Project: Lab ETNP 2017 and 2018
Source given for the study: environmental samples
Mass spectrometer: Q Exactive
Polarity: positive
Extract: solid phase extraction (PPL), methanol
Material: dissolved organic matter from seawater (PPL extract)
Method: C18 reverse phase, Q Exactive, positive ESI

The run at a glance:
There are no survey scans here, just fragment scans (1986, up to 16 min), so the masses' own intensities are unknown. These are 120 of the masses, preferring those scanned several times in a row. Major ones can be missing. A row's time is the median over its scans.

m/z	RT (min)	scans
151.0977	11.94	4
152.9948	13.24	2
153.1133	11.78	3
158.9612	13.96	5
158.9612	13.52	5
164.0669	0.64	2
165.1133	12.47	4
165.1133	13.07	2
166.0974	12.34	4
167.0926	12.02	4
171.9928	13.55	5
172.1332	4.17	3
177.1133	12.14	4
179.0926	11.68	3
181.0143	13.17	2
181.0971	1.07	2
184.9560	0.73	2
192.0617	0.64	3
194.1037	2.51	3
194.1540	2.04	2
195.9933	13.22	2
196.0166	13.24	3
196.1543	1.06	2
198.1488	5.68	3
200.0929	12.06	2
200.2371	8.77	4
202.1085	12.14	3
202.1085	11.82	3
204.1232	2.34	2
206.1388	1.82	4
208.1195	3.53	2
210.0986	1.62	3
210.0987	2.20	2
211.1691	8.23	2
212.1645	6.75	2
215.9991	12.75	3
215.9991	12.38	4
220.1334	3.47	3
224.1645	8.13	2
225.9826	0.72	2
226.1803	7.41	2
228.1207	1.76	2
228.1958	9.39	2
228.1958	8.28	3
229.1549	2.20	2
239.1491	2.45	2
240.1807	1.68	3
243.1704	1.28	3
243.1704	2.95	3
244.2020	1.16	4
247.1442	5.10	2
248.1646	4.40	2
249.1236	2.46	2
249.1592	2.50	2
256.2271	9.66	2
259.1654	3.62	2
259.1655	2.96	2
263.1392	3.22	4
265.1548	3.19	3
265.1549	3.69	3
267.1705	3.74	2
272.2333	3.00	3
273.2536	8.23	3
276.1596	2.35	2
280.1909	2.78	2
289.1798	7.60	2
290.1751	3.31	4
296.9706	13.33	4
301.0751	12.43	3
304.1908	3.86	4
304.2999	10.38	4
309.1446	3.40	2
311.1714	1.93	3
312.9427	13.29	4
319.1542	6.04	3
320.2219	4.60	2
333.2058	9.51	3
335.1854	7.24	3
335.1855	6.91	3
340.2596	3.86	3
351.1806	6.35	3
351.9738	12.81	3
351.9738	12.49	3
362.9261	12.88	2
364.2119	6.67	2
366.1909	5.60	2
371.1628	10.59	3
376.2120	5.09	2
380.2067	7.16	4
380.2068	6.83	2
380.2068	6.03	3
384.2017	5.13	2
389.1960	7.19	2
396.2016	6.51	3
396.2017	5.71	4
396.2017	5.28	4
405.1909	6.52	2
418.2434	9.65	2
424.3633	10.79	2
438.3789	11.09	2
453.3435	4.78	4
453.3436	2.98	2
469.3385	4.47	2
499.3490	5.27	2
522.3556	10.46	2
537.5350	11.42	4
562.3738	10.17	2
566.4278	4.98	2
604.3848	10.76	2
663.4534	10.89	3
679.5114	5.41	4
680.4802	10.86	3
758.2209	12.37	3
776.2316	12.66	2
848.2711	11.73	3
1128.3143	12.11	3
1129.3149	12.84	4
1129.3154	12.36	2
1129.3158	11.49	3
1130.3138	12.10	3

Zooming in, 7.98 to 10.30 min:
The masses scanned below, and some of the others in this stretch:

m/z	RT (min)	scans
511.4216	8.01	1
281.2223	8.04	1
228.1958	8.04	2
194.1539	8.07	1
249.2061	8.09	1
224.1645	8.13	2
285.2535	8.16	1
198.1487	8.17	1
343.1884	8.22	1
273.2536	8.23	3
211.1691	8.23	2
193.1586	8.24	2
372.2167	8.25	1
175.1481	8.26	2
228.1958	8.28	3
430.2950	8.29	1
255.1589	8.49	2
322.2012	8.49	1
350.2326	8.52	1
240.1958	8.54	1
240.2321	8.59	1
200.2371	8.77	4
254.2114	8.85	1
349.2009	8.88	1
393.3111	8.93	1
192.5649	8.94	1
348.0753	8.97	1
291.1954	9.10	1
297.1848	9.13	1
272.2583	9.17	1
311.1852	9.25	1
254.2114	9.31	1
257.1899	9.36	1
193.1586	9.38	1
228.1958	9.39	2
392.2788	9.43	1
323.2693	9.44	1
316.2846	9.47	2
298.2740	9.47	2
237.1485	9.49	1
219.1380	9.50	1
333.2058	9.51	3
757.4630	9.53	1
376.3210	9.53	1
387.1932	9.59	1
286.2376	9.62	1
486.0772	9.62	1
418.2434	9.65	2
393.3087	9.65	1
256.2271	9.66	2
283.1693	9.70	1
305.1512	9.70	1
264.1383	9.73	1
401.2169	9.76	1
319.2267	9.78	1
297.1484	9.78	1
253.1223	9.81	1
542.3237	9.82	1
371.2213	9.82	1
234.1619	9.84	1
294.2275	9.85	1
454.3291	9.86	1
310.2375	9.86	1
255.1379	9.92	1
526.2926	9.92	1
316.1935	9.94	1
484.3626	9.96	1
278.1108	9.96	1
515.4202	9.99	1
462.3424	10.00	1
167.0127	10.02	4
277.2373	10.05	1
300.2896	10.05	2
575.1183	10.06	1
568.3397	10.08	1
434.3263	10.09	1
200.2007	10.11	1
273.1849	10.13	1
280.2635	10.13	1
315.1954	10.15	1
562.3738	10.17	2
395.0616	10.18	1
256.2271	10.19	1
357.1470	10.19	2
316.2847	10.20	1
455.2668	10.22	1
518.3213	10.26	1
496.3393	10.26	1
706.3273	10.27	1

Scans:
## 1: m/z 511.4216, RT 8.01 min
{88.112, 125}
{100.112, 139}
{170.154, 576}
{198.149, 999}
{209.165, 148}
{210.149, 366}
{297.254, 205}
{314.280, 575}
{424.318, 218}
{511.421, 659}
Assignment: C28H55N4O4+; most likely C28H54N4O4 as [M+H]+. No structure assigned.
Structure candidates for C28H54N4O4 [M+H]+, most likely first: CCCCCNC(=O)CCCCC(=O)NCCCCCCNC(=O)CCCCC(=O)NCCCCC (in silico) (0.17); something else (0.83)
Peaks: 88.112 = C5H14N+; 100.112 = C6H14N+; 170.154 = C10H20NO+; 198.149 = C11H20NO2+; 209.165 = C12H21N2O+; 210.149 = C12H20NO2+; 297.254 = C17H33N2O2+; 314.280 = C17H36N3O2+; 424.318 = C23H42N3O4+ (loss of C5H13N); 511.421 = C28H55N4O4+ precursor

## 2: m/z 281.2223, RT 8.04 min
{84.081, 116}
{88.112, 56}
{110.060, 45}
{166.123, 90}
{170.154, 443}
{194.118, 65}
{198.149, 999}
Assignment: Composition C16H29N2O2+; not identified further.
Peaks: 84.081 = C5H10N+; 88.112 = C5H14N+; 110.060 = C6H8NO+; 166.123 = C10H16NO+; 170.154 = C10H20NO+; 194.118 = C11H16NO2+ (loss of C5H13N); 198.149 = C11H20NO2+ (loss of C5H9N)

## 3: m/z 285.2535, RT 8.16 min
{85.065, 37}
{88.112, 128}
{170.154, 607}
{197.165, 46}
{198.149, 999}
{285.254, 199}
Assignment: Composition C16H33N2O2+; not identified further. Class: Fatty Acyls.
Peaks: 88.112 = C5H14N+; 170.154 = C10H20NO+; 197.165 = C11H21N2O+ (loss of C5H12O); 198.149 = C11H20NO2+ (loss of C5H13N); 285.254 = C16H33N2O2+ precursor

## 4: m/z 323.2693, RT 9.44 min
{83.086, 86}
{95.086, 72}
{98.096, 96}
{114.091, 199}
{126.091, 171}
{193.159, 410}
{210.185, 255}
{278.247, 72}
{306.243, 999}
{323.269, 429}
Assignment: Composition C19H35N2O2+; not identified further.
Peaks: 83.086 = C6H11+; 95.086 = C7H11+; 98.096 = C6H12N+; 114.091 = C6H12NO+; 126.091 = C7H12NO+; 193.159 = C13H21O+; 210.185 = C13H24NO+; 278.247 = C18H32NO+ (loss of CH3NO); 306.243 = C19H32NO2+ (loss of NH3); 323.269 = C19H35N2O2+ precursor

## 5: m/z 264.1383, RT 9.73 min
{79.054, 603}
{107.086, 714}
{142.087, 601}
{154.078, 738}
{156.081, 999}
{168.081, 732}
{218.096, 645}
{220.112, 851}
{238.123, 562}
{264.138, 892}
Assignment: The ion is best explained as C18H18NO+.
Peaks: 79.054 = C6H7+; 107.086 = C8H11+; 154.078 = C12H10+•; 156.081 = C11H10N+; 168.081 = C12H10N+ (loss of C6H8O); 218.096 = C16H12N+ (loss of C2H6O); 220.112 = C16H14N+ (loss of C2H4O); 238.123 = C16H16NO+ (loss of C2H2); 264.138 = C18H18NO+ precursor

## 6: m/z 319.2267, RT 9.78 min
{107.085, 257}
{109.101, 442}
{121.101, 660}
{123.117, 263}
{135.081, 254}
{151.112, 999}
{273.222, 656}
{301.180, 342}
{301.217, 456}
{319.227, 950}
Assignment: Composition C20H31O3+; not identified further.
Peaks: 107.085 = C8H11+; 109.101 = C8H13+; 121.101 = C9H13+; 123.117 = C9H15+; 135.081 = C9H11O+; 151.112 = C10H15O+; 273.222 = C19H29O+ (loss of CH2O2); 301.217 = C20H29O2+ (loss of H2O); 319.227 = C20H31O3+ precursor

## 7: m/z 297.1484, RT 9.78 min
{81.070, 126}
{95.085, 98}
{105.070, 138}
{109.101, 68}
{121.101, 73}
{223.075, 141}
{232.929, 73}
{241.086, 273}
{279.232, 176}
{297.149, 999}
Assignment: Composition C19H21O3+; not identified further.
Peaks: 81.070 = C6H9+; 95.085 = C7H11+; 105.070 = C8H9+; 109.101 = C8H13+; 121.101 = C9H13+; 223.075 = C15H11O2+ (loss of C4H10O); 241.086 = C15H13O3+ (loss of C4H8); 297.149 = C19H21O3+ precursor

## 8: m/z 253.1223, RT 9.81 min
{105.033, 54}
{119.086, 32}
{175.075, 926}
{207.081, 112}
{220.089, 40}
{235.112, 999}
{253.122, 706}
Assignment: C17H17O2+; most likely C17H16O2 as [M+H]+. No structure assigned.
Peaks: 105.033 = C7H5O+; 175.075 = C11H11O2+ (loss of C6H6); 207.081 = C15H11O+ (loss of C2H6O); 235.112 = C17H15O+ (loss of H2O); 253.122 = C17H17O2+ precursor

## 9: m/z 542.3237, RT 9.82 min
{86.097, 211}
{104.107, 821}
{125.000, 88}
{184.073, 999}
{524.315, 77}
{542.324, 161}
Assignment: Level 3: LPC 20:5 | C28H48NO7P | [M+H]+.
Peaks: 86.097 = C5H12N+; 104.107 = C5H14NO+; 125.000 = C2H6O4P+; 184.073 = C5H15NO4P+; 524.315 = C28H47NO6P+ (loss of H2O); 542.324 = C28H49NO7P+ precursor

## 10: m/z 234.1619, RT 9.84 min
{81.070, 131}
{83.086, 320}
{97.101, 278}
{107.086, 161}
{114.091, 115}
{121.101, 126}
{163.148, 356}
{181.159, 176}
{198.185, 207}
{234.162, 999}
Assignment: Best ion formula, uncertain: C12H25ClNO+.
Peaks: 81.070 = C6H9+; 83.086 = C6H11+; 97.101 = C7H13+; 107.086 = C8H11+; 114.091 = C6H12NO+; 121.101 = C9H13+; 198.185 = C12H24NO+ (loss of HCl); 234.162 = C12H25ClNO+ precursor

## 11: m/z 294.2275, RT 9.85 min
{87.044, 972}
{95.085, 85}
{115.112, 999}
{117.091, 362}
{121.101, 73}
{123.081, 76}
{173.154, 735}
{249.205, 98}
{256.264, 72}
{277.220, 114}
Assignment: C14H32NO5+; most likely C14H28O5 as [M+NH4]+. No structure assigned.
Structure candidates for C14H28O5 [M+NH4]+, most likely first: 2-[2-(2-butoxypropoxy)propoxy]propyl formate, CCCCOC(C)COC(C)COC(C)COC=O (0.09); CCCCOCC(C)OCC(C)OCC(C)OC=O (in silico) (0.07); CCCCOCCCOCCCOCCCOC=O (in silico) (0.03); 2-[2-(2-butan-2-yloxypropoxy)propoxy]propyl formate, CCC(C)OC(C)COC(C)COC(C)COC=O (0.03); something else (0.78)
Peaks: 87.044 = C4H7O2+; 95.085 = C7H11+; 115.112 = C7H15O+; 117.091 = C6H13O2+; 121.101 = C9H13+; 123.081 = C8H11O+; 173.154 = C10H21O2+; 249.205 = C13H29O4+ (loss of CH3NO)

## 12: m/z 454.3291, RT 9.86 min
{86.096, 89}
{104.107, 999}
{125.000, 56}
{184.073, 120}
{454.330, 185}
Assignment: Probably LPC O-14:0, C22H48NO6P, as [M+H]+.
Peaks: 86.096 = C5H12N+; 104.107 = C5H14NO+; 125.000 = C2H6O4P+; 184.073 = C5H15NO4P+; 454.330 = C22H49NO6P+ precursor

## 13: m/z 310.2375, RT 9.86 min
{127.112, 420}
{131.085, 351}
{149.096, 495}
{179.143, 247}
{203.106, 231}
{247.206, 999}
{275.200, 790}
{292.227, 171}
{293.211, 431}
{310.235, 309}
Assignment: Composition C18H32NO3+; not identified further.
Peaks: 127.112 = C8H15O+; 131.085 = C10H11+; 149.096 = C10H13O+; 179.143 = C12H19O+; 247.206 = C17H27O+ (loss of CH5NO2); 275.200 = C18H27O2+ (loss of H2O + NH3); 292.227 = C18H30NO2+ (loss of H2O); 293.211 = C18H29O3+ (loss of NH3); 310.235 = C18H32NO3+ precursor

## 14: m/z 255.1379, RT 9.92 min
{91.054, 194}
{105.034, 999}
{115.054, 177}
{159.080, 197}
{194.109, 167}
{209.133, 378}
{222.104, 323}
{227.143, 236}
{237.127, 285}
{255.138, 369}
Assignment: Composition C17H19O2+; not identified further.
Peaks: 91.054 = C7H7+; 105.034 = C7H5O+; 115.054 = C9H7+; 159.080 = C11H11O+ (loss of C6H8O); 194.109 = C15H14+•; 209.133 = C16H17+ (loss of CH2O2); 222.104 = C16H14O+•; 227.143 = C16H19O+ (loss of CO); 237.127 = C17H17O+ (loss of H2O); 255.138 = C17H19O2+ precursor

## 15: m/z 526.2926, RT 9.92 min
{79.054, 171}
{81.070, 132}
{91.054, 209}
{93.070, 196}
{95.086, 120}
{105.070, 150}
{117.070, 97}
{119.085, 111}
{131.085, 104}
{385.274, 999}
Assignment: [M+H]+ of LPE 22:6, C27H44NO7P (rule-based lipid annotation). Double-bond position and branching are not determined.
Peaks: 79.054 = C6H7+; 81.070 = C6H9+; 91.054 = C7H7+; 93.070 = C7H9+; 95.086 = C7H11+; 105.070 = C8H9+; 117.070 = C9H9+; 119.085 = C9H11+; 131.085 = C10H11+; 385.274 = C25H37O3+

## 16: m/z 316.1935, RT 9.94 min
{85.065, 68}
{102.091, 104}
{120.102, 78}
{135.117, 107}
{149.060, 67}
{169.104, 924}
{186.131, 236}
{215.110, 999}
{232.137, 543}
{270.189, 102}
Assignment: C16H30NO3S+; most likely C16H29NO3S as [M+H]+. No structure assigned.
Peaks: 85.065 = C5H9O+; 102.091 = C5H12NO+; 120.102 = C5H14NO2+; 135.117 = C10H15+; 149.060 = C9H9O2+; 169.104 = C10H17S+; 186.131 = C10H20NS+; 215.110 = C11H19O2S+; 232.137 = C11H22NO2S+ (loss of C5H8O); 270.189 = C15H28NOS+ (loss of CH2O2)

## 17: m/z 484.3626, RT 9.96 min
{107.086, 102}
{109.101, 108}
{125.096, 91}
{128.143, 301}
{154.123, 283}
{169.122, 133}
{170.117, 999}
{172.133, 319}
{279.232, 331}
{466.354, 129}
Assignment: C27H50NO6+; most likely C27H49NO6 as [M+H]+. No structure assigned.
Peaks: 107.086 = C8H11+; 109.101 = C8H13+; 125.096 = C8H13O+; 128.143 = C8H18N+; 154.123 = C9H16NO+; 169.122 = C10H17O2+; 170.117 = C9H16NO2+; 172.133 = C9H18NO2+; 279.232 = C18H31O2+; 466.354 = C27H48NO5+ (loss of H2O)

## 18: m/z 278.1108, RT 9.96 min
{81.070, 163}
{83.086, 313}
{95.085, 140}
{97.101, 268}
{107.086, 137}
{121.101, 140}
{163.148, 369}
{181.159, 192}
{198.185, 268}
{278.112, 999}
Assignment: C12H25BrNO+; most likely C12H24BrNO as [M+H]+. No structure assigned.
Structure candidates for C12H24BrNO [M+H]+, most likely first: 12-bromododecanamide, NC(=O)CCCCCCCCCCCBr (0.37); something else (0.63)
Peaks: 81.070 = C6H9+; 83.086 = C6H11+; 95.085 = C7H11+; 97.101 = C7H13+; 107.086 = C8H11+; 121.101 = C9H13+; 198.185 = C12H24NO+ (loss of HBr); 278.112 = C12H25BrNO+ precursor

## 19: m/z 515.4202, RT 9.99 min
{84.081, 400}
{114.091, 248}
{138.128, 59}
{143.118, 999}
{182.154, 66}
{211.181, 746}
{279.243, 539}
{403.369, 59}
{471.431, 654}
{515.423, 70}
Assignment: C32H55N2O3+; most likely C32H54N2O3 as [M+H]+. No structure assigned. Class: Prenol lipids.
Peaks: 84.081 = C5H10N+; 114.091 = C6H12NO+; 138.128 = C9H16N+; 143.118 = C7H15N2O+; 182.154 = C11H20NO+; 211.181 = C12H23N2O+; 279.243 = C17H31N2O+; 403.369 = C26H47N2O+; 471.431 = C31H55N2O+ (loss of CO2); 515.423 = C32H55N2O3+ precursor

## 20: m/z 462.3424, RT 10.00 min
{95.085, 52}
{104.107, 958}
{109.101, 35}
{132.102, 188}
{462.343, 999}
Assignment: Tentatively LDGCC 14:0, CCCCCCCCCCCCCC(=O)OCC(O)COC(OCC[N+](C)(C)C)C(=O)[O-] or a related isomer (C24H47NO7, [M+H]+).
Peaks: 95.085 = C7H11+; 104.107 = C5H14NO+; 132.102 = C6H14NO2+; 462.343 = C24H48NO7+ precursor

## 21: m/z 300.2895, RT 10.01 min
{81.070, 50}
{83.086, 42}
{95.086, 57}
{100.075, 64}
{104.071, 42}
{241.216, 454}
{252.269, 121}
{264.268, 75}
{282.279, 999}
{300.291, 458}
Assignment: C18H38NO2+; most likely C18H37NO2 as [M+H]+. No structure assigned.
Peaks: 81.070 = C6H9+; 83.086 = C6H11+; 95.086 = C7H11+; 100.075 = C5H10NO+; 104.071 = C4H10NO2+; 241.216 = C15H29O2+ (loss of C3H9N); 252.269 = C17H34N+ (loss of CH4O2); 264.268 = C18H34N+ (loss of 2 H2O); 282.279 = C18H36NO+ (loss of H2O); 300.291 = C18H38NO2+ precursor

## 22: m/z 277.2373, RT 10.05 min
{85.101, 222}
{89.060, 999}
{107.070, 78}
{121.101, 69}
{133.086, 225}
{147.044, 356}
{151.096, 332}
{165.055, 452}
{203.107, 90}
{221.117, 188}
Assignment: Tentatively 2-[2-(2-nonoxyethoxy)ethoxy]ethanol, CCCCCCCCCOCCOCCOCCO (C15H32O4, [M+H]+). Class: Organooxygen compounds.
Structure candidates for C15H32O4 [M+H]+, most likely first: 2-[2-(2-nonoxyethoxy)ethoxy]ethanol, CCCCCCCCCOCCOCCOCCO (0.60); something else (0.40)
Peaks: 85.101 = C6H13+; 107.070 = C4H11O3+; 121.101 = C9H13+; 151.096 = C6H15O4+

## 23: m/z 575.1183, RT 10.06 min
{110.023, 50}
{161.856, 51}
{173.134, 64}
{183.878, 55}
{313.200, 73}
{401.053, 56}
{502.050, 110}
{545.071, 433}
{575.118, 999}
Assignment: Best ion formula, uncertain: C23H26Cl2N6NaO6+.
Structure candidates for C23H26Cl2N6O6 [M+Na]+, most likely first: C=CC(=O)NC1COCC1Nc1ncc2c(n1)N(C)C(=O)N(c1c(Cl)c(OC)c(OC)c(OC)c1Cl)C2 (0.11); something else (0.89)
Peaks: 110.023 = C5H4NO2+; 545.071 = C21H20Cl2N6NaO6+ (loss of C2H6); 575.118 = C23H26Cl2N6NaO6+ precursor

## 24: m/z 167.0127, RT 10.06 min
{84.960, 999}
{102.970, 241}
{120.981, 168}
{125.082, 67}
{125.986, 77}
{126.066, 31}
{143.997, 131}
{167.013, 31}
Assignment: Likely inorganic or metal-containing ion.

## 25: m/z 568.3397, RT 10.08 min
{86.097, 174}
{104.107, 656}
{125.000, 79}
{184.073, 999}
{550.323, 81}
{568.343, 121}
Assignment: LPC 22:6, C30H50NO7P, [M+H]+; lysophosphatidylcholine by its class-specific fragments. The chain is known only by its carbons and double bonds.
Peaks: 86.097 = C5H12N+; 104.107 = C5H14NO+; 125.000 = C2H6O4P+; 184.073 = C5H15NO4P+; 568.343 = C30H51NO7P+ precursor

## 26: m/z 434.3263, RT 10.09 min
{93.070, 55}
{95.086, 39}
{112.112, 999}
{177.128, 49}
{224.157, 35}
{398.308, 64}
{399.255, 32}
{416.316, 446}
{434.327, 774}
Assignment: Composition C26H44NO4+; not identified further. Class: Steroids and steroid derivatives.
Peaks: 93.070 = C7H9+; 112.112 = C7H14N+; 177.128 = C12H17O+; 416.316 = C26H42NO3+ (loss of H2O); 434.327 = C26H44NO4+ precursor

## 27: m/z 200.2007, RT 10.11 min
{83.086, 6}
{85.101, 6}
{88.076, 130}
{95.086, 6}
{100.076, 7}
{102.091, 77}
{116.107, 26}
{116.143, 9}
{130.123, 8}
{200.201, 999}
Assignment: Likely Dodecanamide, CCCCCCCCCCCC(N)=O or a close isomer (C12H25NO, [M+H]+). Class: Fatty Acyls.
Peaks: 83.086 = C6H11+; 85.101 = C6H13+; 88.076 = C4H10NO+; 95.086 = C7H11+; 100.076 = C5H10NO+; 102.091 = C5H12NO+ (loss of C7H14); 116.107 = C6H14NO+ (loss of C6H12); 116.143 = C7H18N+ (loss of C5H8O); 130.123 = C7H16NO+ (loss of C5H10); 200.201 = C12H26NO+ precursor

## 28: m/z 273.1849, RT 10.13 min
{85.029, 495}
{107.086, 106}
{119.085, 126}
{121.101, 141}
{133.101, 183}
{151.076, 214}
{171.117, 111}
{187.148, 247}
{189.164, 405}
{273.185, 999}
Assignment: Composition C18H25O2+; not identified further.
Peaks: 85.029 = C4H5O2+; 107.086 = C8H11+; 119.085 = C9H11+; 121.101 = C9H13+; 133.101 = C10H13+; 151.076 = C9H11O2+; 171.117 = C13H15+; 187.148 = C14H19+ (loss of C4H6O2); 189.164 = C14H21+ (loss of C4H4O2); 273.185 = C18H25O2+ precursor

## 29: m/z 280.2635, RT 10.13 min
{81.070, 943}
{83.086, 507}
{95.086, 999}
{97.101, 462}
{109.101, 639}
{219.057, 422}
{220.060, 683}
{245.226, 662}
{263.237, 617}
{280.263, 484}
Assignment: Probably FA 18:2 amide, C18H33NO, as [M+H]+.
Peaks: 81.070 = C6H9+; 83.086 = C6H11+; 95.086 = C7H11+; 97.101 = C7H13+; 109.101 = C8H13+; 245.226 = C18H29+ (loss of H2O + NH3); 263.237 = C18H31O+ (loss of NH3); 280.263 = C18H34NO+ precursor

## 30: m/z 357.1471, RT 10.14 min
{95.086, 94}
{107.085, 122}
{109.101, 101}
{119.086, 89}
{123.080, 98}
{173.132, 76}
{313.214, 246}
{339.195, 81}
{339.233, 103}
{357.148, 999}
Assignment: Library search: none. No confident formula. Small ions: 173.132 C13H17+, 123.080 C8H11O+, 119.086 C9H11+, 109.101 C8H13+, 107.085 C8H11+, 95.086 C7H11+.

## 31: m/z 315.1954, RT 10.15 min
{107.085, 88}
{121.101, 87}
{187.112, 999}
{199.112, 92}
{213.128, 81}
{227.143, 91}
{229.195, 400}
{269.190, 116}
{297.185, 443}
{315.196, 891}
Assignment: Composition C20H27O3+; not identified further. Class: Prenol lipids.
Peaks: 107.085 = C8H11+; 121.101 = C9H13+; 187.112 = C13H15O+; 199.112 = C14H15O+; 213.128 = C15H17O+; 227.143 = C16H19O+ (loss of C4H8O2); 229.195 = C17H25+ (loss of C3H2O3); 269.190 = C19H25O+ (loss of CH2O2); 297.185 = C20H25O2+ (loss of H2O); 315.196 = C20H27O3+ precursor

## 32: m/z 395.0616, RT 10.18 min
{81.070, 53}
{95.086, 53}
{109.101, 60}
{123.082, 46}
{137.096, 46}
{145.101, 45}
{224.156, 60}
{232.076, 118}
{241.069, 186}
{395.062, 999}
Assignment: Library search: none. No confident formula. Small ions: 145.101 C11H13+, 137.096 C9H13O+, 109.101 C8H13+, 95.086 C7H11+, 81.070 C6H9+.

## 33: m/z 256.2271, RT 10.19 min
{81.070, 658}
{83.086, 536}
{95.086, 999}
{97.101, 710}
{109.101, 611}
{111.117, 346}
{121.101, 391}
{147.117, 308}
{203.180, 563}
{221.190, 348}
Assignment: Composition C15H30NO2+; not identified further.
Peaks: 81.070 = C6H9+; 83.086 = C6H11+; 95.086 = C7H11+; 97.101 = C7H13+; 109.101 = C8H13+; 111.117 = C8H15+; 121.101 = C9H13+; 203.180 = C15H23+ (loss of 2 H2O + NH3); 221.190 = C15H25O+ (loss of H2O + NH3)

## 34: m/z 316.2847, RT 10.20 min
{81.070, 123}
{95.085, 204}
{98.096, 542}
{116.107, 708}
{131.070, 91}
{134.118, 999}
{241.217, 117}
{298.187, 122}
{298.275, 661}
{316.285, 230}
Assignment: Likely N,N-bis(2-hydroxypropyl)dodecanamide, CCCCCCCCCCCC(=O)N(CC(C)O)CC(C)O or a close isomer (C18H37NO3, [M+H]+). Class: Fatty Acyls.
Peaks: 81.070 = C6H9+; 95.085 = C7H11+; 98.096 = C6H12N+; 116.107 = C6H14NO+; 131.070 = C6H11O3+; 134.118 = C6H16NO2+; 241.217 = C15H29O2+ (loss of C3H9NO); 298.275 = C18H36NO2+ (loss of H2O); 316.285 = C18H38NO3+ precursor

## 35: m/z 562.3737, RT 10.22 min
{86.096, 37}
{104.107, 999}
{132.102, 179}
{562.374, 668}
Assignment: Tentatively LDGCC 22:6, CCC=CCC=CCC=CCC=CCC=CCC=CCCC(=O)OCC(O)COC(OCC[N+](C)(C)C)C(=O)[O-] or a related isomer (C32H51NO7, [M+H]+). Class: Glycerolipids.
Peaks: 104.107 = C5H14NO+; 132.102 = C6H14NO2+; 562.374 = C32H52NO7+ precursor

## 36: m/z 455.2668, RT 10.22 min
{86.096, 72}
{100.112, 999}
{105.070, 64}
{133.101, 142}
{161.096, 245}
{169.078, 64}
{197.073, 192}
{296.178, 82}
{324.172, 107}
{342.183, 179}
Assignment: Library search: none. No confident formula. Small ions: 133.101 C10H13+, 105.070 C8H9+, 100.112 C6H14N+, 86.096 C5H12N+.

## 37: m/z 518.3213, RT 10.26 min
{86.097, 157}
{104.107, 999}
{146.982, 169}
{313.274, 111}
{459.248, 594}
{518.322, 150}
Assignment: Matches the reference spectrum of LPC 16:0: C24H50NO7P, ion [M+Na]+. Branching and the place of the chain on the backbone are not determined. Class: lysophosphatidylcholine.
Peaks: 86.097 = C5H12N+; 104.107 = C5H14NO+; 146.982 = C2H5NaO4P+; 313.274 = C19H37O3+; 459.248 = C21H41NaO7P+ (loss of C3H9N); 518.322 = C24H50NNaO7P+ precursor

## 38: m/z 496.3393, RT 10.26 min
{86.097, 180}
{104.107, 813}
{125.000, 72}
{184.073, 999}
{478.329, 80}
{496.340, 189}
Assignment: Elutes with scan 37, and the two masses fit one molecule, C24H50NO7P, as [M+Na]+ there and [M+H]+ here. LPC 16:0, C24H50NO7P, [M+H]+; lysophosphatidylcholine by its class-specific fragments.
Peaks: 86.097 = C5H12N+; 104.107 = C5H14NO+; 125.000 = C2H6O4P+; 184.073 = C5H15NO4P+; 478.329 = C24H49NO6P+ (loss of H2O); 496.340 = C24H51NO7P+ precursor

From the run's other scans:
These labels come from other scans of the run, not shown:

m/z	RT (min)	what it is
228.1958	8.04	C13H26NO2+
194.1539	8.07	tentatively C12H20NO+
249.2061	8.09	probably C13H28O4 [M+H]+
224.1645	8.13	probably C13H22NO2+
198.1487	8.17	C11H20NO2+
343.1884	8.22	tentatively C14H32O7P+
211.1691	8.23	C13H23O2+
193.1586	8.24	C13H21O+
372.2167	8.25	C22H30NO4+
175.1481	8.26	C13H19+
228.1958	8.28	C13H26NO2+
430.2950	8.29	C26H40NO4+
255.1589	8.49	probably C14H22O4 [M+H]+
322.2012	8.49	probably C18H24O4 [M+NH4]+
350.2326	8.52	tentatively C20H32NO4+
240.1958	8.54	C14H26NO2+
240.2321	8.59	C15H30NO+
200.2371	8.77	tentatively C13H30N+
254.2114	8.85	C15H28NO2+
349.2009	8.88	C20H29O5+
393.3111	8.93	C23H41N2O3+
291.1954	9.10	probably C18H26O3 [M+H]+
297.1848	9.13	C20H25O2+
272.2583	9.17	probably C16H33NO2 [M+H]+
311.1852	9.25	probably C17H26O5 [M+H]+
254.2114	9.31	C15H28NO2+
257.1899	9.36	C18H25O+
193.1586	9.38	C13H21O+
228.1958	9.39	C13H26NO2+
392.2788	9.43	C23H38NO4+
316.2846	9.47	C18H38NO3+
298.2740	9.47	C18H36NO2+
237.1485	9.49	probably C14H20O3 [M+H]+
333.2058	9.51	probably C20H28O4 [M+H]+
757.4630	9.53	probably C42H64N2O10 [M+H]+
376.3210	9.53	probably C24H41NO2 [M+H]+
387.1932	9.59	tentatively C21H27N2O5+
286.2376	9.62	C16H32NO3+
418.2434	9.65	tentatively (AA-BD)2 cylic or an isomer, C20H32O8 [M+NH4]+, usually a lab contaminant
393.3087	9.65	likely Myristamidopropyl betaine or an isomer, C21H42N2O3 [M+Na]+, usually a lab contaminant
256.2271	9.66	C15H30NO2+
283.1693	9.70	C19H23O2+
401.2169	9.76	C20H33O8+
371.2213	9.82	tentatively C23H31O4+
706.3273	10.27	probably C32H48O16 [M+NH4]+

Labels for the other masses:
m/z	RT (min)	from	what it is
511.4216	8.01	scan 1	probably C28H54N4O4 [M+H]+
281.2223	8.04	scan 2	C16H29N2O2+
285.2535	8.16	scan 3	C16H33N2O2+
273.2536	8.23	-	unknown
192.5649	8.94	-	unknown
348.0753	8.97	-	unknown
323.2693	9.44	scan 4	C19H35N2O2+
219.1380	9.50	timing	probably [M+H-H2O]+ of the molecule that gives 237.1485 (C14H20O3)
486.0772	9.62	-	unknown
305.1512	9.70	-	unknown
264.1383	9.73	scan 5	C18H18NO+
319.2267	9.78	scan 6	C20H31O3+
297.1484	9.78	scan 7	C19H21O3+
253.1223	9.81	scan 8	probably C17H16O2 [M+H]+
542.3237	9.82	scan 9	LPC 20:5, C28H48NO7P [M+H]+
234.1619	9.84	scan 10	tentatively C12H25ClNO+
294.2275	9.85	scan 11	probably C14H28O5 [M+NH4]+
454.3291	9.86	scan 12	likely LPC O-14:0, C22H48NO6P [M+H]+
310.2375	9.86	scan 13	C18H32NO3+
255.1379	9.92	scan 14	C17H19O2+
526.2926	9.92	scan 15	LPE 22:6, C27H44NO7P [M+H]+
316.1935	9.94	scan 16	probably C16H29NO3S [M+H]+
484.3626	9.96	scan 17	probably C27H49NO6 [M+H]+
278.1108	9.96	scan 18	probably C12H24BrNO [M+H]+
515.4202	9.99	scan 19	probably C32H54N2O3 [M+H]+
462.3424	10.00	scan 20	tentatively LDGCC 14:0 or an isomer, C24H47NO7 [M+H]+
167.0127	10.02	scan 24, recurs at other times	probably an inorganic or metal-containing ion (perhaps background, or a peak's tail)
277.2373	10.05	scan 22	tentatively 2-[2-(2-nonoxyethoxy)ethoxy]ethanol, C15H32O4 [M+H]+, usually a lab contaminant
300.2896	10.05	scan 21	probably C18H37NO2 [M+H]+
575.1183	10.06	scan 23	tentatively C23H26Cl2N6NaO6+
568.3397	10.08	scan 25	LPC 22:6, C30H50NO7P [M+H]+
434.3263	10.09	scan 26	C26H44NO4+
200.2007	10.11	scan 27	likely Dodecanamide or an isomer, C12H25NO [M+H]+, usually a lab contaminant
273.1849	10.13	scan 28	C18H25O2+
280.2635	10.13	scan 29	likely FA 18:2 amide, C18H33NO [M+H]+
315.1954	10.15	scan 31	C20H27O3+
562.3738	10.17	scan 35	tentatively LDGCC 22:6 or an isomer, C32H51NO7 [M+H]+
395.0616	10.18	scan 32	unknown
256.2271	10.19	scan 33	C15H30NO2+
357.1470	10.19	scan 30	unknown
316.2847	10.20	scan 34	likely N,N-bis(2-hydroxypropyl)dodecanamide or an isomer, C18H37NO3 [M+H]+, usually a lab contaminant
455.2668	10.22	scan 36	unknown
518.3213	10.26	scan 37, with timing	probably [M+Na]+ of the molecule that gives 496.3393 (LPC 16:0)
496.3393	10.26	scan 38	LPC 16:0, C24H50NO7P [M+H]+

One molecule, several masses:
- At 9.49 min, 2 masses probably come from one molecule, C14H20O3: 237.1485 [M+H]+ and 219.1380 [M+H-H2O]+.
- At 10.26 min, 2 masses probably come from one molecule, LPC 16:0 (C24H50NO7P): 496.3393 [M+H]+ and 518.3213 [M+Na]+.